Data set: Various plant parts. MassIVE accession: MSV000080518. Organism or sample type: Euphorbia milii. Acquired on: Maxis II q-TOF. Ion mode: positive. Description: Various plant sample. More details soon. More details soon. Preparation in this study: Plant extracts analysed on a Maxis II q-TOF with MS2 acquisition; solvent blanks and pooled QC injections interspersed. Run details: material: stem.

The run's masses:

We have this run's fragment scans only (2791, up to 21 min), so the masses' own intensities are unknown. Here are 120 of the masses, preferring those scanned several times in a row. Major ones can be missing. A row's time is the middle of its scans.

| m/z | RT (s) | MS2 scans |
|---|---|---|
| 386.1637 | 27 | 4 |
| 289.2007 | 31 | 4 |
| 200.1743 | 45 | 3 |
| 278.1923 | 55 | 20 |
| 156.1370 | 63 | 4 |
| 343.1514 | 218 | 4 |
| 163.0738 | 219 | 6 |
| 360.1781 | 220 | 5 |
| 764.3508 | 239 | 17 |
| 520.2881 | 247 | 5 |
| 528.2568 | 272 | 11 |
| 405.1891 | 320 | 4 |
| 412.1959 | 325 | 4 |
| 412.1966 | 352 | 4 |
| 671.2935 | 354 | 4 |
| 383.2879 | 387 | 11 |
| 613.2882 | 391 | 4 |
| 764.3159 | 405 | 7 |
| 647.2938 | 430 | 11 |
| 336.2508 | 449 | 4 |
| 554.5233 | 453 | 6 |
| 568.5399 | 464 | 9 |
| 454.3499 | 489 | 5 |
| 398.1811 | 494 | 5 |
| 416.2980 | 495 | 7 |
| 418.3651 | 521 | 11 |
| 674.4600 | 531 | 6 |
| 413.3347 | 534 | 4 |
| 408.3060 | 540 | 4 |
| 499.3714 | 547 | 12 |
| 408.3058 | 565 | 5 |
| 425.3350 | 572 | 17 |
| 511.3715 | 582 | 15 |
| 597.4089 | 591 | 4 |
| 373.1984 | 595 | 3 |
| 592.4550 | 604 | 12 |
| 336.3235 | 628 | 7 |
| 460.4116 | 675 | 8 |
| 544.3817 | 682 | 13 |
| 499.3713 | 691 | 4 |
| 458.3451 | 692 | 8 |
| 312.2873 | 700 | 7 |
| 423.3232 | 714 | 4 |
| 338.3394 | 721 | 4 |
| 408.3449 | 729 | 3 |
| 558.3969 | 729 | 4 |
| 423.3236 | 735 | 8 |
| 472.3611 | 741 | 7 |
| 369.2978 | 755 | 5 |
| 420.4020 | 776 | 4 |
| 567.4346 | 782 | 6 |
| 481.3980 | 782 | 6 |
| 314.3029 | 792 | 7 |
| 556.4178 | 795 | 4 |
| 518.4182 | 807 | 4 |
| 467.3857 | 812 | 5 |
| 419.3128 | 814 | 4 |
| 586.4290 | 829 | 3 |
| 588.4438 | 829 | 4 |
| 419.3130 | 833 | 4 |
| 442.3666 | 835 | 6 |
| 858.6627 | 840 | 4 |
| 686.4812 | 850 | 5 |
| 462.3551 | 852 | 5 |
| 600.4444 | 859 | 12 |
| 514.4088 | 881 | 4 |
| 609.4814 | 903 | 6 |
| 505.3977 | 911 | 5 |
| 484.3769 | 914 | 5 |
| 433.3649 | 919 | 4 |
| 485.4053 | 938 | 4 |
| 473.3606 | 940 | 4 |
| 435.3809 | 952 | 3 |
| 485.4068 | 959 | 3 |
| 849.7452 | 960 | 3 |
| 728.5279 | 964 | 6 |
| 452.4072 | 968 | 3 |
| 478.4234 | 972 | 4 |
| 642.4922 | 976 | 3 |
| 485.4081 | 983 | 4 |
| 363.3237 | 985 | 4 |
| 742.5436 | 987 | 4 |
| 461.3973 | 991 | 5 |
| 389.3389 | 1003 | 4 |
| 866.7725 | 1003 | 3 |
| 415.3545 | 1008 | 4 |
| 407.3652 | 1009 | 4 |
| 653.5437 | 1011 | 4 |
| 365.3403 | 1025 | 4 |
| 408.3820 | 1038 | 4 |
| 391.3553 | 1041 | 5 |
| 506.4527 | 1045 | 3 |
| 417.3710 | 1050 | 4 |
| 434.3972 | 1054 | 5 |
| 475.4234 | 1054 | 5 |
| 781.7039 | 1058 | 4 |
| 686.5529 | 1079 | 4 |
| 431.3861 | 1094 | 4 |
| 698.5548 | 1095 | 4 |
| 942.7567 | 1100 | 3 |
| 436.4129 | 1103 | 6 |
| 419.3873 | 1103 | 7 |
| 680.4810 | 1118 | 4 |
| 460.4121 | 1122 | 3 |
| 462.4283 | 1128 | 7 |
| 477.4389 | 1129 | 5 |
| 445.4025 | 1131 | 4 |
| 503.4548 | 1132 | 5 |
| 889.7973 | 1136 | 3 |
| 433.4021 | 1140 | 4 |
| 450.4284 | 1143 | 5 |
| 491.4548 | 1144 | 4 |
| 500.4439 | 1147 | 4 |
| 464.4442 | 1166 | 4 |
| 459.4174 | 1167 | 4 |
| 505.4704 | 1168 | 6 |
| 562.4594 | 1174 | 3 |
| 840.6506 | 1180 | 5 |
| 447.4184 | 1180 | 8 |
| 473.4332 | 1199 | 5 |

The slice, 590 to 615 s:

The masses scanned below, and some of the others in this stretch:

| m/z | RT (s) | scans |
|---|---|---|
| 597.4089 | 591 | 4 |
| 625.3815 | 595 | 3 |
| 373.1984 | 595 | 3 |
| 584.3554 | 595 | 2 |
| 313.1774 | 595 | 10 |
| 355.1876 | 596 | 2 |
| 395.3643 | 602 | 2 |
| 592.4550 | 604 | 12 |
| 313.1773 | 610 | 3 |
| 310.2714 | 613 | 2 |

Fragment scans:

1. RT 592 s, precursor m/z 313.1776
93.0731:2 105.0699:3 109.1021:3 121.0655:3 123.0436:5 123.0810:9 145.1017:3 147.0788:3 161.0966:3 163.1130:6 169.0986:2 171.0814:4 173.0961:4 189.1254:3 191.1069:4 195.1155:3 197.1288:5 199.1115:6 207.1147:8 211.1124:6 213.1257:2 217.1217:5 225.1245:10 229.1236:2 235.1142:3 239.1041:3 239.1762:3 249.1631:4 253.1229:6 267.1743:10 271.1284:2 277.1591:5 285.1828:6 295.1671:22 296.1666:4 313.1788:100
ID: Tentative composition C20H25O3+. This scan alone may not settle the call. Confidence 0.78.
Assigned peaks:
105.0699 C8H9+
109.1021 C8H13+
121.0655 C8H9O+ loss of C12H16O2
123.0436 C7H7O2+ loss of C13H18O
123.0810 C8H11O+ loss of C12H14O2
145.1017 C11H13+ loss of C9H12O3
147.0788 C10H11O+ loss of C10H14O2
161.0966 C11H13O+ loss of C9H12O2
163.1130 C11H15O+ loss of C9H10O2
171.0814 C12H11O+ loss of C8H14O2
173.0961 C12H13O+ loss of C8H12O2
189.1254 C13H17O+ loss of C7H8O2
191.1069 C12H15O2+ loss of C8H10O
195.1155 C15H15+ loss of C5H10O3
199.1115 C14H15O+ loss of C6H10O2
207.1147 C16H15+ loss of C4H10O3
211.1124 C15H15O+ loss of C5H10O2
213.1257 C15H17O+ loss of C5H8O2
217.1217 C14H17O2+ loss of C6H8O
225.1245 C16H17O+ loss of C4H8O2
229.1236 C15H17O2+ loss of C5H8O
239.1041 C16H15O2+ loss of C4H10O
239.1762 C18H23+ loss of C2H2O3
249.1631 C19H21+ loss of CH2O2 + H2O
253.1229 C17H17O2+ loss of C3H8O
267.1743 C19H23O+ loss of CH2O2
277.1591 C20H21O+ loss of 2 H2O
285.1828 C19H25O2+ loss of CO
295.1671 C20H23O2+ loss of H2O
313.1788 C20H25O3+ (precursor)

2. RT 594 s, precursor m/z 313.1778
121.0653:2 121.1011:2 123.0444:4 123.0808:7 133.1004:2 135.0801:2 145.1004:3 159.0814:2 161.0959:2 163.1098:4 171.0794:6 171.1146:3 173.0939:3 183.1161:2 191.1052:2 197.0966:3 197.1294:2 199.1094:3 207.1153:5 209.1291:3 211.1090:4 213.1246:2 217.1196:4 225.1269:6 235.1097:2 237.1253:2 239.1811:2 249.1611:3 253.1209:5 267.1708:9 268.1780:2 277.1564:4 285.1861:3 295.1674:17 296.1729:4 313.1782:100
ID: Tentative composition C20H25O3+. This scan alone may not settle the call. Confidence 0.75.
Assigned peaks:
121.0653 C8H9O+ loss of C12H16O2
121.1011 C9H13+ loss of C11H12O3
123.0444 C7H7O2+ loss of C13H18O
123.0808 C8H11O+ loss of C12H14O2
133.1004 C10H13+ loss of C10H12O3
135.0801 C9H11O+ loss of C11H14O2
145.1004 C11H13+ loss of C9H12O3
159.0814 C11H11O+ loss of C9H14O2
161.0959 C11H13O+ loss of C9H12O2
163.1098 C11H15O+ loss of C9H10O2
171.0794 C12H11O+ loss of C8H14O2
171.1146 C13H15+ loss of C7H10O3
173.0939 C12H13O+ loss of C8H12O2
183.1161 C14H15+ loss of C6H10O3
191.1052 C12H15O2+ loss of C8H10O
197.0966 C14H13O+ loss of C6H12O2
199.1094 C14H15O+ loss of C6H10O2
207.1153 C16H15+ loss of C4H10O3
211.1090 C15H15O+ loss of C5H10O2
213.1246 C15H17O+ loss of C5H8O2
217.1196 C14H17O2+ loss of C6H8O
225.1269 C16H17O+ loss of C4H8O2
235.1097 C17H15O+
237.1253 C17H17O+ loss of C3H8O2
239.1811 C18H23+ loss of C2H2O3
249.1611 C19H21+ loss of CH2O2 + H2O
253.1209 C17H17O2+ loss of C3H8O
267.1708 C19H23O+ loss of CH2O2
277.1564 C20H21O+ loss of 2 H2O
285.1861 C19H25O2+ loss of CO
295.1674 C20H23O2+ loss of H2O
313.1782 C20H25O3+ (precursor)

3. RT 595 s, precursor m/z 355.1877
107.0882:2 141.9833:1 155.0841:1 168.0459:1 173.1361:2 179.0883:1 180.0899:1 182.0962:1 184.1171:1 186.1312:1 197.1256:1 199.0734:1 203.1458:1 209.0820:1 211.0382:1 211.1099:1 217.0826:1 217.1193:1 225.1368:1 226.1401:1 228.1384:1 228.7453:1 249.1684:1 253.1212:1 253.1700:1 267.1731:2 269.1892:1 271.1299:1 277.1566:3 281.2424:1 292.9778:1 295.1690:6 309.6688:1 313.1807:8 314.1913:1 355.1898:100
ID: Composition C22H27O4+; not identified further. This scan alone may not settle the call. Confidence 0.91.
Assigned peaks:
155.0841 C12H11+
199.0734 C13H11O2+ loss of C9H16O2
209.0820 C11H13O4+ loss of C11H14
211.0382 C13H7O3+ loss of C9H20O
211.1099 C15H15O+ loss of C7H12O3
217.1193 C14H17O2+ loss of C8H10O2
253.1212 C17H17O2+ loss of C5H10O2
267.1731 C19H23O+ loss of C3H4O3
269.1892 C19H25O+ loss of C3H2O3
271.1299 C17H19O3+ loss of C5H8O
277.1566 C20H21O+ loss of C2H6O3
295.1690 C20H23O2+ loss of C2H4O2
313.1807 C20H25O3+ loss of C2H2O
355.1898 C22H27O4+ (precursor)

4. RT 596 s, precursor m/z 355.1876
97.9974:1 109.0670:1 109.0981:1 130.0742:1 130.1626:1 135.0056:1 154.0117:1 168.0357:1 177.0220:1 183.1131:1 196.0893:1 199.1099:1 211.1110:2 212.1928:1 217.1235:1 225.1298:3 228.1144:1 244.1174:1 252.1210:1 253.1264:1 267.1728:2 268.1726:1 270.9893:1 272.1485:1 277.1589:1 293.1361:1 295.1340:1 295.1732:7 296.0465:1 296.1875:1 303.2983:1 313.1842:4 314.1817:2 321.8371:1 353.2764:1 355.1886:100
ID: Composition C22H27O4+; not identified further. This scan alone may not settle the call.

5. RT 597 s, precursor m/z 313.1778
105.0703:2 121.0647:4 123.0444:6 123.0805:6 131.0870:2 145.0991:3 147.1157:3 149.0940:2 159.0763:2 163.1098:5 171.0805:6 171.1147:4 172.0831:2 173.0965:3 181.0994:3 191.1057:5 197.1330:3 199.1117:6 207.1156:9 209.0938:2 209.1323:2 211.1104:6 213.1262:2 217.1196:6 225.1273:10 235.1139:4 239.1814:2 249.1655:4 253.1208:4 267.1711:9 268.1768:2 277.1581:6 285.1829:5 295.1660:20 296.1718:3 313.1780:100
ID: Composition C20H25O3+; not identified further. This scan alone may not settle the call. Confidence 0.91.
Assigned peaks:
105.0703 C8H9+
121.0647 C8H9O+ loss of C12H16O2
123.0444 C7H7O2+ loss of C13H18O
123.0805 C8H11O+ loss of C12H14O2
131.0870 C10H11+ loss of C10H14O3
145.0991 C11H13+ loss of C9H12O3
147.1157 C11H15+ loss of C9H10O3
149.0940 C10H13O+ loss of C10H12O2
163.1098 C11H15O+ loss of C9H10O2
171.0805 C12H11O+ loss of C8H14O2
171.1147 C13H15+ loss of C7H10O3
173.0965 C12H13O+ loss of C8H12O2
181.0994 C14H13+ loss of C6H12O3
191.1057 C12H15O2+ loss of C8H10O
197.1330 C15H17+ loss of C5H8O3
199.1117 C14H15O+ loss of C6H10O2
207.1156 C16H15+ loss of C4H10O3
209.0938 C15H13O+ loss of C5H12O2
209.1323 C16H17+ loss of C4H8O3
211.1104 C15H15O+ loss of C5H10O2
213.1262 C15H17O+ loss of C5H8O2
217.1196 C14H17O2+ loss of C6H8O
225.1273 C16H17O+ loss of C4H8O2
235.1139 C17H15O+
239.1814 C18H23+ loss of C2H2O3
249.1655 C19H21+ loss of CH2O2 + H2O
253.1208 C17H17O2+ loss of C3H8O
267.1711 C19H23O+ loss of CH2O2
277.1581 C20H21O+ loss of 2 H2O
285.1829 C19H25O2+ loss of CO
295.1660 C20H23O2+ loss of H2O
313.1780 C20H25O3+ (precursor)

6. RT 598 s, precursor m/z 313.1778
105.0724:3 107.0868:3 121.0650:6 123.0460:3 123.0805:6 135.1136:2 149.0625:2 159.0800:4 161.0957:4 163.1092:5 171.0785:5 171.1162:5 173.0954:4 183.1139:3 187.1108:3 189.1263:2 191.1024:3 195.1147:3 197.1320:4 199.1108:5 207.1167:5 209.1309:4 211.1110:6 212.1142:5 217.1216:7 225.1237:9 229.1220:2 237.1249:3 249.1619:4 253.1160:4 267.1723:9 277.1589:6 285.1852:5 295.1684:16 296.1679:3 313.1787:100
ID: Tentative composition C20H25O3+. Confidence 0.76.
Assigned peaks:
107.0868 C8H11+
121.0650 C8H9O+ loss of C12H16O2
123.0805 C8H11O+ loss of C12H14O2
159.0800 C11H11O+ loss of C9H14O2
161.0957 C11H13O+ loss of C9H12O2
171.0785 C12H11O+ loss of C8H14O2
171.1162 C13H15+ loss of C7H10O3
173.0954 C12H13O+ loss of C8H12O2
187.1108 C13H15O+ loss of C7H10O2
189.1263 C13H17O+ loss of C7H8O2
195.1147 C15H15+ loss of C5H10O3
197.1320 C15H17+ loss of C5H8O3
199.1108 C14H15O+ loss of C6H10O2
207.1167 C16H15+ loss of C4H10O3
209.1309 C16H17+ loss of C4H8O3
211.1110 C15H15O+ loss of C5H10O2
217.1216 C14H17O2+ loss of C6H8O
229.1220 C15H17O2+ loss of C5H8O
237.1249 C17H17O+ loss of C3H8O2
249.1619 C19H21+ loss of CH2O2 + H2O
267.1723 C19H23O+ loss of CH2O2
277.1589 C20H21O+ loss of 2 H2O
285.1852 C19H25O2+ loss of CO
295.1684 C20H23O2+ loss of H2O
313.1787 C20H25O3+ (precursor)

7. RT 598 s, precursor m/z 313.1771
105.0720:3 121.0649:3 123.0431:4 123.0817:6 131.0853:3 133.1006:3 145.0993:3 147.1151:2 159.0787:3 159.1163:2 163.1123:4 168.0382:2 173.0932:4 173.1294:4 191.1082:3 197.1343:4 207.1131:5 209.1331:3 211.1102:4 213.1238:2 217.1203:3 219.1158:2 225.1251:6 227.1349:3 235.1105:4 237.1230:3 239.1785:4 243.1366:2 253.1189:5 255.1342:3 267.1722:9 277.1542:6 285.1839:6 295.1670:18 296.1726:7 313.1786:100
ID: Tentative composition C20H25O3+. Confidence 0.76.
Assigned peaks:
121.0649 C8H9O+ loss of C12H16O2
123.0431 C7H7O2+ loss of C13H18O
123.0817 C8H11O+ loss of C12H14O2
131.0853 C10H11+ loss of C10H14O3
133.1006 C10H13+ loss of C10H12O3
145.0993 C11H13+ loss of C9H12O3
147.1151 C11H15+ loss of C9H10O3
159.0787 C11H11O+ loss of C9H14O2
159.1163 C12H15+ loss of C8H10O3
163.1123 C11H15O+ loss of C9H10O2
191.1082 C12H15O2+ loss of C8H10O
197.1343 C15H17+ loss of C5H8O3
209.1331 C16H17+ loss of C4H8O3
211.1102 C15H15O+ loss of C5H10O2
217.1203 C14H17O2+ loss of C6H8O
219.1158 C17H15+
225.1251 C16H17O+ loss of C4H8O2
235.1105 C17H15O+
239.1785 C18H23+ loss of C2H2O3
243.1366 C16H19O2+ loss of C4H6O
253.1189 C17H17O2+ loss of C3H8O
267.1722 C19H23O+ loss of CH2O2
285.1839 C19H25O2+ loss of CO
295.1670 C20H23O2+ loss of H2O
313.1786 C20H25O3+ (precursor)

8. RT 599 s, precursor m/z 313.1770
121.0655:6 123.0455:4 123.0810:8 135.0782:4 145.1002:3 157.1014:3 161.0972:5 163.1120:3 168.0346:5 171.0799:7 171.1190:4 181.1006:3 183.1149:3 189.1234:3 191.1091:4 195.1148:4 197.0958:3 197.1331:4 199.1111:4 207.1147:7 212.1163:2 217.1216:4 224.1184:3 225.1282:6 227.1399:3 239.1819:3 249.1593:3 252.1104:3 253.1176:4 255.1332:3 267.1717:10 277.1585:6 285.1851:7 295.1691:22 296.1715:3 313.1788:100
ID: Tentative composition C20H25O3+. Confidence 0.76.
Assigned peaks:
121.0655 C8H9O+ loss of C12H16O2
123.0455 C7H7O2+ loss of C13H18O
123.0810 C8H11O+ loss of C12H14O2
145.1002 C11H13+ loss of C9H12O3
157.1014 C12H13+ loss of C8H12O3
161.0972 C11H13O+ loss of C9H12O2
163.1120 C11H15O+ loss of C9H10O2
171.0799 C12H11O+ loss of C8H14O2
181.1006 C14H13+ loss of C6H12O3
183.1149 C14H15+ loss of C6H10O3
195.1148 C15H15+ loss of C5H10O3
197.0958 C14H13O+ loss of C6H12O2
197.1331 C15H17+ loss of C5H8O3
199.1111 C14H15O+ loss of C6H10O2
207.1147 C16H15+ loss of C4H10O3
217.1216 C14H17O2+ loss of C6H8O
225.1282 C16H17O+ loss of C4H8O2
227.1399 C16H19O+ loss of C4H6O2
267.1717 C19H23O+ loss of CH2O2
277.1585 C20H21O+ loss of 2 H2O
285.1851 C19H25O2+ loss of CO
295.1691 C20H23O2+ loss of H2O
313.1788 C20H25O3+ (precursor)

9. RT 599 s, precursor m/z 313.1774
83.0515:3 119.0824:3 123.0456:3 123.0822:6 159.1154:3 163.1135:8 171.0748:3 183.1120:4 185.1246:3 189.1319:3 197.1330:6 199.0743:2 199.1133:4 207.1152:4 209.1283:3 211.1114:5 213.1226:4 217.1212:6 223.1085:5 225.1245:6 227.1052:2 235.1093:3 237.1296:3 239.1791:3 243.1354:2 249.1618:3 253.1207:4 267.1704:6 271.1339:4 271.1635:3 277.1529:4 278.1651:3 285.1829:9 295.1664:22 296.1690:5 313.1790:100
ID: Tentative composition C20H25O3+. Confidence 0.62.
Assigned peaks:
123.0456 C7H7O2+ loss of C13H18O
159.1154 C12H15+ loss of C8H10O3
197.1330 C15H17+ loss of C5H8O3
199.0743 C13H11O2+ loss of C7H14O
199.1133 C14H15O+ loss of C6H10O2
207.1152 C16H15+ loss of C4H10O3
211.1114 C15H15O+ loss of C5H10O2
217.1212 C14H17O2+ loss of C6H8O
225.1245 C16H17O+ loss of C4H8O2
227.1052 C15H15O2+ loss of C5H10O
235.1093 C17H15O+
237.1296 C17H17O+ loss of C3H8O2
239.1791 C18H23+ loss of C2H2O3
243.1354 C16H19O2+ loss of C4H6O
249.1618 C19H21+ loss of CH2O2 + H2O
253.1207 C17H17O2+ loss of C3H8O
271.1339 C17H19O3+ loss of C3H6
285.1829 C19H25O2+ loss of CO
295.1664 C20H23O2+ loss of H2O
313.1790 C20H25O3+ (precursor)

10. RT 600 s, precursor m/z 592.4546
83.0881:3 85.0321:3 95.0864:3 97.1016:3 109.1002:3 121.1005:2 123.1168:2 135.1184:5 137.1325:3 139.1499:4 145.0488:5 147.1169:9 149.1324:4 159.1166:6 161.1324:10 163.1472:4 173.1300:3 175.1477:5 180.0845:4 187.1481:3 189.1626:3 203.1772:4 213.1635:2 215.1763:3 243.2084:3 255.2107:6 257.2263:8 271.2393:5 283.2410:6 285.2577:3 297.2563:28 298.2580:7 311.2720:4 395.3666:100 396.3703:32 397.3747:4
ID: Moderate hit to Stigmasterol glucoside, CCC(C=CC(C)C1CCC2C3CC=C4CC(OC5OC(CO)C(O)C(O)C5O)CCC4(C)C3CCC12C)C(C)C; C35H58O6 as [M+NH4]+. The formula is firmer than the structure. Compound class: Steroids and steroid derivatives.
Assigned peaks:
109.1002 C8H13+
121.1005 C9H13+
123.1168 C9H15+
135.1184 C10H15+
137.1325 C10H17+
147.1169 C11H15+
149.1324 C11H17+
159.1166 C12H15+
161.1324 C12H17+
163.1472 C12H19+
175.1477 C13H19+
180.0845 C6H14NO5+
187.1481 C14H19+
189.1626 C14H21+
203.1772 C15H23+
213.1635 C16H21+
255.2107 C19H27+
257.2263 C19H29+
283.2410 C21H31+
297.2563 C22H33+
311.2720 C23H35+
395.3666 C29H47+ loss of C6H15NO6

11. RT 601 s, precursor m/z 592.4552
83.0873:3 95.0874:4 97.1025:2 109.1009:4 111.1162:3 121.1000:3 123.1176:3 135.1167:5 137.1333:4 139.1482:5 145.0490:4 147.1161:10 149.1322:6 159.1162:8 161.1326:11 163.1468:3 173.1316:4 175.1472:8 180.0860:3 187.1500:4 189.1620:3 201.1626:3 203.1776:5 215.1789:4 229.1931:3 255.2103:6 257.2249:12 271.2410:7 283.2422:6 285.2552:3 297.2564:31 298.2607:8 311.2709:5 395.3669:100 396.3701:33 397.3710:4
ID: Tentative: Stigmasterol glucoside (C35H58O6, [M+NH4]+), CCC(C=CC(C)C1CCC2C3CC=C4CC(OC5OC(CO)C(O)C(O)C5O)CCC4(C)C3CCC12C)C(C)C, or a close isomer. Belongs to Steroids and steroid derivatives.
Assigned peaks:
109.1009 C8H13+
111.1162 C8H15+
121.1000 C9H13+
123.1176 C9H15+
135.1167 C10H15+
137.1333 C10H17+
147.1161 C11H15+
149.1322 C11H17+
159.1162 C12H15+
161.1326 C12H17+
163.1468 C12H19+
173.1316 C13H17+
175.1472 C13H19+
180.0860 C6H14NO5+
187.1500 C14H19+
189.1620 C14H21+
201.1626 C15H21+
203.1776 C15H23+
215.1789 C16H23+
229.1931 C17H25+
255.2103 C19H27+
257.2249 C19H29+
283.2422 C21H31+
297.2564 C22H33+
311.2709 C23H35+
395.3669 C29H47+ loss of C6H15NO6

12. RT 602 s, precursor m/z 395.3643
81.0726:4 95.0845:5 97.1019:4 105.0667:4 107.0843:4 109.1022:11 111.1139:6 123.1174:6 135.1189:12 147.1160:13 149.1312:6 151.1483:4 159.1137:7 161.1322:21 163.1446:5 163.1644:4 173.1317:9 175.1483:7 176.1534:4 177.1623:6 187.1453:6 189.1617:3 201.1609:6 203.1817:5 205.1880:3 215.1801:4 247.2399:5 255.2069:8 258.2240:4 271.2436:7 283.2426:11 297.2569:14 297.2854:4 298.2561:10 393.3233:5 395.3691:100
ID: Tentative composition C29H47+. Confidence 0.69.
Assigned peaks:
95.0845 C7H11+
97.1019 C7H13+
107.0843 C8H11+
109.1022 C8H13+
123.1174 C9H15+
147.1160 C11H15+
149.1312 C11H17+
151.1483 C11H19+
161.1322 C12H17+
173.1317 C13H17+
175.1483 C13H19+
177.1623 C13H21+
189.1617 C14H21+
215.1801 C16H23+ loss of C13H24
247.2399 C18H31+ loss of C11H16
271.2436 C20H31+ loss of C9H16
283.2426 C21H31+ loss of C8H16
297.2569 C22H33+ loss of C7H14
395.3691 C29H47+ (precursor)

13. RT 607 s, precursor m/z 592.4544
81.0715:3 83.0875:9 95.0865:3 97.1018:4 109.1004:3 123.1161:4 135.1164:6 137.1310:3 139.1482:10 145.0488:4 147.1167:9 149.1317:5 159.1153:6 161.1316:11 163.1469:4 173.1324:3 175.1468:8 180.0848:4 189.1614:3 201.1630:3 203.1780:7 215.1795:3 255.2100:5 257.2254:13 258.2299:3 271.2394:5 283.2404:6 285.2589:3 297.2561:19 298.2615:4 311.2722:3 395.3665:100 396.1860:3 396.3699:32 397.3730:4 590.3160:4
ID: Tentative: Stigmasterol glucoside (C35H58O6, [M+NH4]+), CCC(C=CC(C)C1CCC2C3CC=C4CC(OC5OC(CO)C(O)C(O)C5O)CCC4(C)C3CCC12C)C(C)C, or a close isomer. Compound class: Lipids and lipid-like molecules > Steroids and steroid derivatives.
Assigned peaks:
109.1004 C8H13+
123.1161 C9H15+
135.1164 C10H15+
137.1310 C10H17+
147.1167 C11H15+
149.1317 C11H17+
159.1153 C12H15+
161.1316 C12H17+
163.1469 C12H19+
173.1324 C13H17+
175.1468 C13H19+
180.0848 C6H14NO5+
189.1614 C14H21+
201.1630 C15H21+
203.1780 C15H23+
215.1795 C16H23+
255.2100 C19H27+
257.2254 C19H29+
283.2404 C21H31+
297.2561 C22H33+
311.2722 C23H35+
395.3665 C29H47+ loss of C6H15NO6

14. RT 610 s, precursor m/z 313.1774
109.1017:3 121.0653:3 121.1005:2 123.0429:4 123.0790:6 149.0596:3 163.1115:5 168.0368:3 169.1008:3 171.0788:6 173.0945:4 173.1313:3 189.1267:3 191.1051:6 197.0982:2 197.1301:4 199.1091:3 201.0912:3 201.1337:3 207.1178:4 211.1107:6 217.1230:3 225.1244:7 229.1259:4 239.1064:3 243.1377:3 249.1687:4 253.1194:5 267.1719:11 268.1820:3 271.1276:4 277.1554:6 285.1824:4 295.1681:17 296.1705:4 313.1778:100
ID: Composition C20H25O3+; not identified further. This scan alone may not settle the call. Confidence 0.91.
Assigned peaks:
109.1017 C8H13+
121.0653 C8H9O+ loss of C12H16O2
121.1005 C9H13+ loss of C11H12O3
123.0429 C7H7O2+ loss of C13H18O
123.0790 C8H11O+ loss of C12H14O2
149.0596 C9H9O2+ loss of C11H16O
163.1115 C11H15O+ loss of C9H10O2
169.1008 C13H13+ loss of C7H12O3
171.0788 C12H11O+ loss of C8H14O2
173.0945 C12H13O+ loss of C8H12O2
173.1313 C13H17+ loss of C7H8O3
189.1267 C13H17O+ loss of C7H8O2
191.1051 C12H15O2+ loss of C8H10O
197.1301 C15H17+ loss of C5H8O3
199.1091 C14H15O+ loss of C6H10O2
201.0912 C13H13O2+ loss of C7H12O
207.1178 C16H15+ loss of C4H10O3
211.1107 C15H15O+ loss of C5H10O2
217.1230 C14H17O2+ loss of C6H8O
225.1244 C16H17O+ loss of C4H8O2
239.1064 C16H15O2+ loss of C4H10O
243.1377 C16H19O2+ loss of C4H6O
253.1194 C17H17O2+ loss of C3H8O
267.1719 C19H23O+ loss of CH2O2
277.1554 C20H21O+ loss of 2 H2O
285.1824 C19H25O2+ loss of CO
295.1681 C20H23O2+ loss of H2O
313.1778 C20H25O3+ (precursor)

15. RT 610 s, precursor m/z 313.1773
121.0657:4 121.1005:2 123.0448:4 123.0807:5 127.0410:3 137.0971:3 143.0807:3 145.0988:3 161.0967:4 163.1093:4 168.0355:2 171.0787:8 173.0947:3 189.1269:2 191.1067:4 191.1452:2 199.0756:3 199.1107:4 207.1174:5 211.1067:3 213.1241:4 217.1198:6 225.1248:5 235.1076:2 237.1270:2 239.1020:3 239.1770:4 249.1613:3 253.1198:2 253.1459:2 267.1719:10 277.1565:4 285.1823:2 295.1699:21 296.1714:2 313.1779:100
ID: Tentative composition C20H25O3+. Confidence 0.75.
Assigned peaks:
121.0657 C8H9O+ loss of C12H16O2
121.1005 C9H13+ loss of C11H12O3
123.0448 C7H7O2+ loss of C13H18O
123.0807 C8H11O+ loss of C12H14O2
137.0971 C9H13O+ loss of C11H12O2
161.0967 C11H13O+ loss of C9H12O2
171.0787 C12H11O+ loss of C8H14O2
173.0947 C12H13O+ loss of C8H12O2
189.1269 C13H17O+ loss of C7H8O2
191.1067 C12H15O2+ loss of C8H10O
199.0756 C13H11O2+ loss of C7H14O
199.1107 C14H15O+ loss of C6H10O2
207.1174 C16H15+ loss of C4H10O3
217.1198 C14H17O2+ loss of C6H8O
225.1248 C16H17O+ loss of C4H8O2
237.1270 C17H17O+ loss of C3H8O2
239.1770 C18H23+ loss of C2H2O3
249.1613 C19H21+ loss of CH2O2 + H2O
253.1198 C17H17O2+ loss of C3H8O
267.1719 C19H23O+ loss of CH2O2
277.1565 C20H21O+ loss of 2 H2O
285.1823 C19H25O2+ loss of CO
295.1699 C20H23O2+ loss of H2O
313.1779 C20H25O3+ (precursor)

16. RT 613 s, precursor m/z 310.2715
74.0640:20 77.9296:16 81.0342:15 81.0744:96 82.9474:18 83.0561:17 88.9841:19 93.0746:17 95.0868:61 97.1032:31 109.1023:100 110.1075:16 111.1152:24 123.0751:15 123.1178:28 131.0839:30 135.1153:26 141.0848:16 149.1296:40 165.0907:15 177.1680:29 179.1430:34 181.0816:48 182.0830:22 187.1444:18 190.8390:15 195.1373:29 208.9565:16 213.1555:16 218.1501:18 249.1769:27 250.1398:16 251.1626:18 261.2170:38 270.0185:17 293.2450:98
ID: Tentative composition C19H36NO2+. Some main peaks are unassigned, so the spectrum may be mixed.

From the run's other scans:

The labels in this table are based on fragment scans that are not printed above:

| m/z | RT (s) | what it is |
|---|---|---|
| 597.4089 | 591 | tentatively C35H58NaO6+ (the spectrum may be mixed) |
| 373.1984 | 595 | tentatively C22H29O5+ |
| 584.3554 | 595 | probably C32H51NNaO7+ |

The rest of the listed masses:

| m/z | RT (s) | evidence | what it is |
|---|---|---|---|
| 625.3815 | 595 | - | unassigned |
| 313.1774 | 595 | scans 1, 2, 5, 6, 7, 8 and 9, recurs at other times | tentatively C20H25O3+ (perhaps background, or a peak's tail) |
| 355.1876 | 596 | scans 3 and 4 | probably C22H27O4+ |
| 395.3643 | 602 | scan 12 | tentatively C29H47+ |
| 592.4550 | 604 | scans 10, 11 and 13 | tentatively Stigmasterol glucoside or an isomer, C35H58O6 [M+NH4]+ |
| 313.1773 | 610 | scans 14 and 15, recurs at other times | probably C20H25O3+ (perhaps background, or a peak's tail) |
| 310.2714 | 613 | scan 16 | tentatively C19H36NO2+ (the spectrum may be mixed) |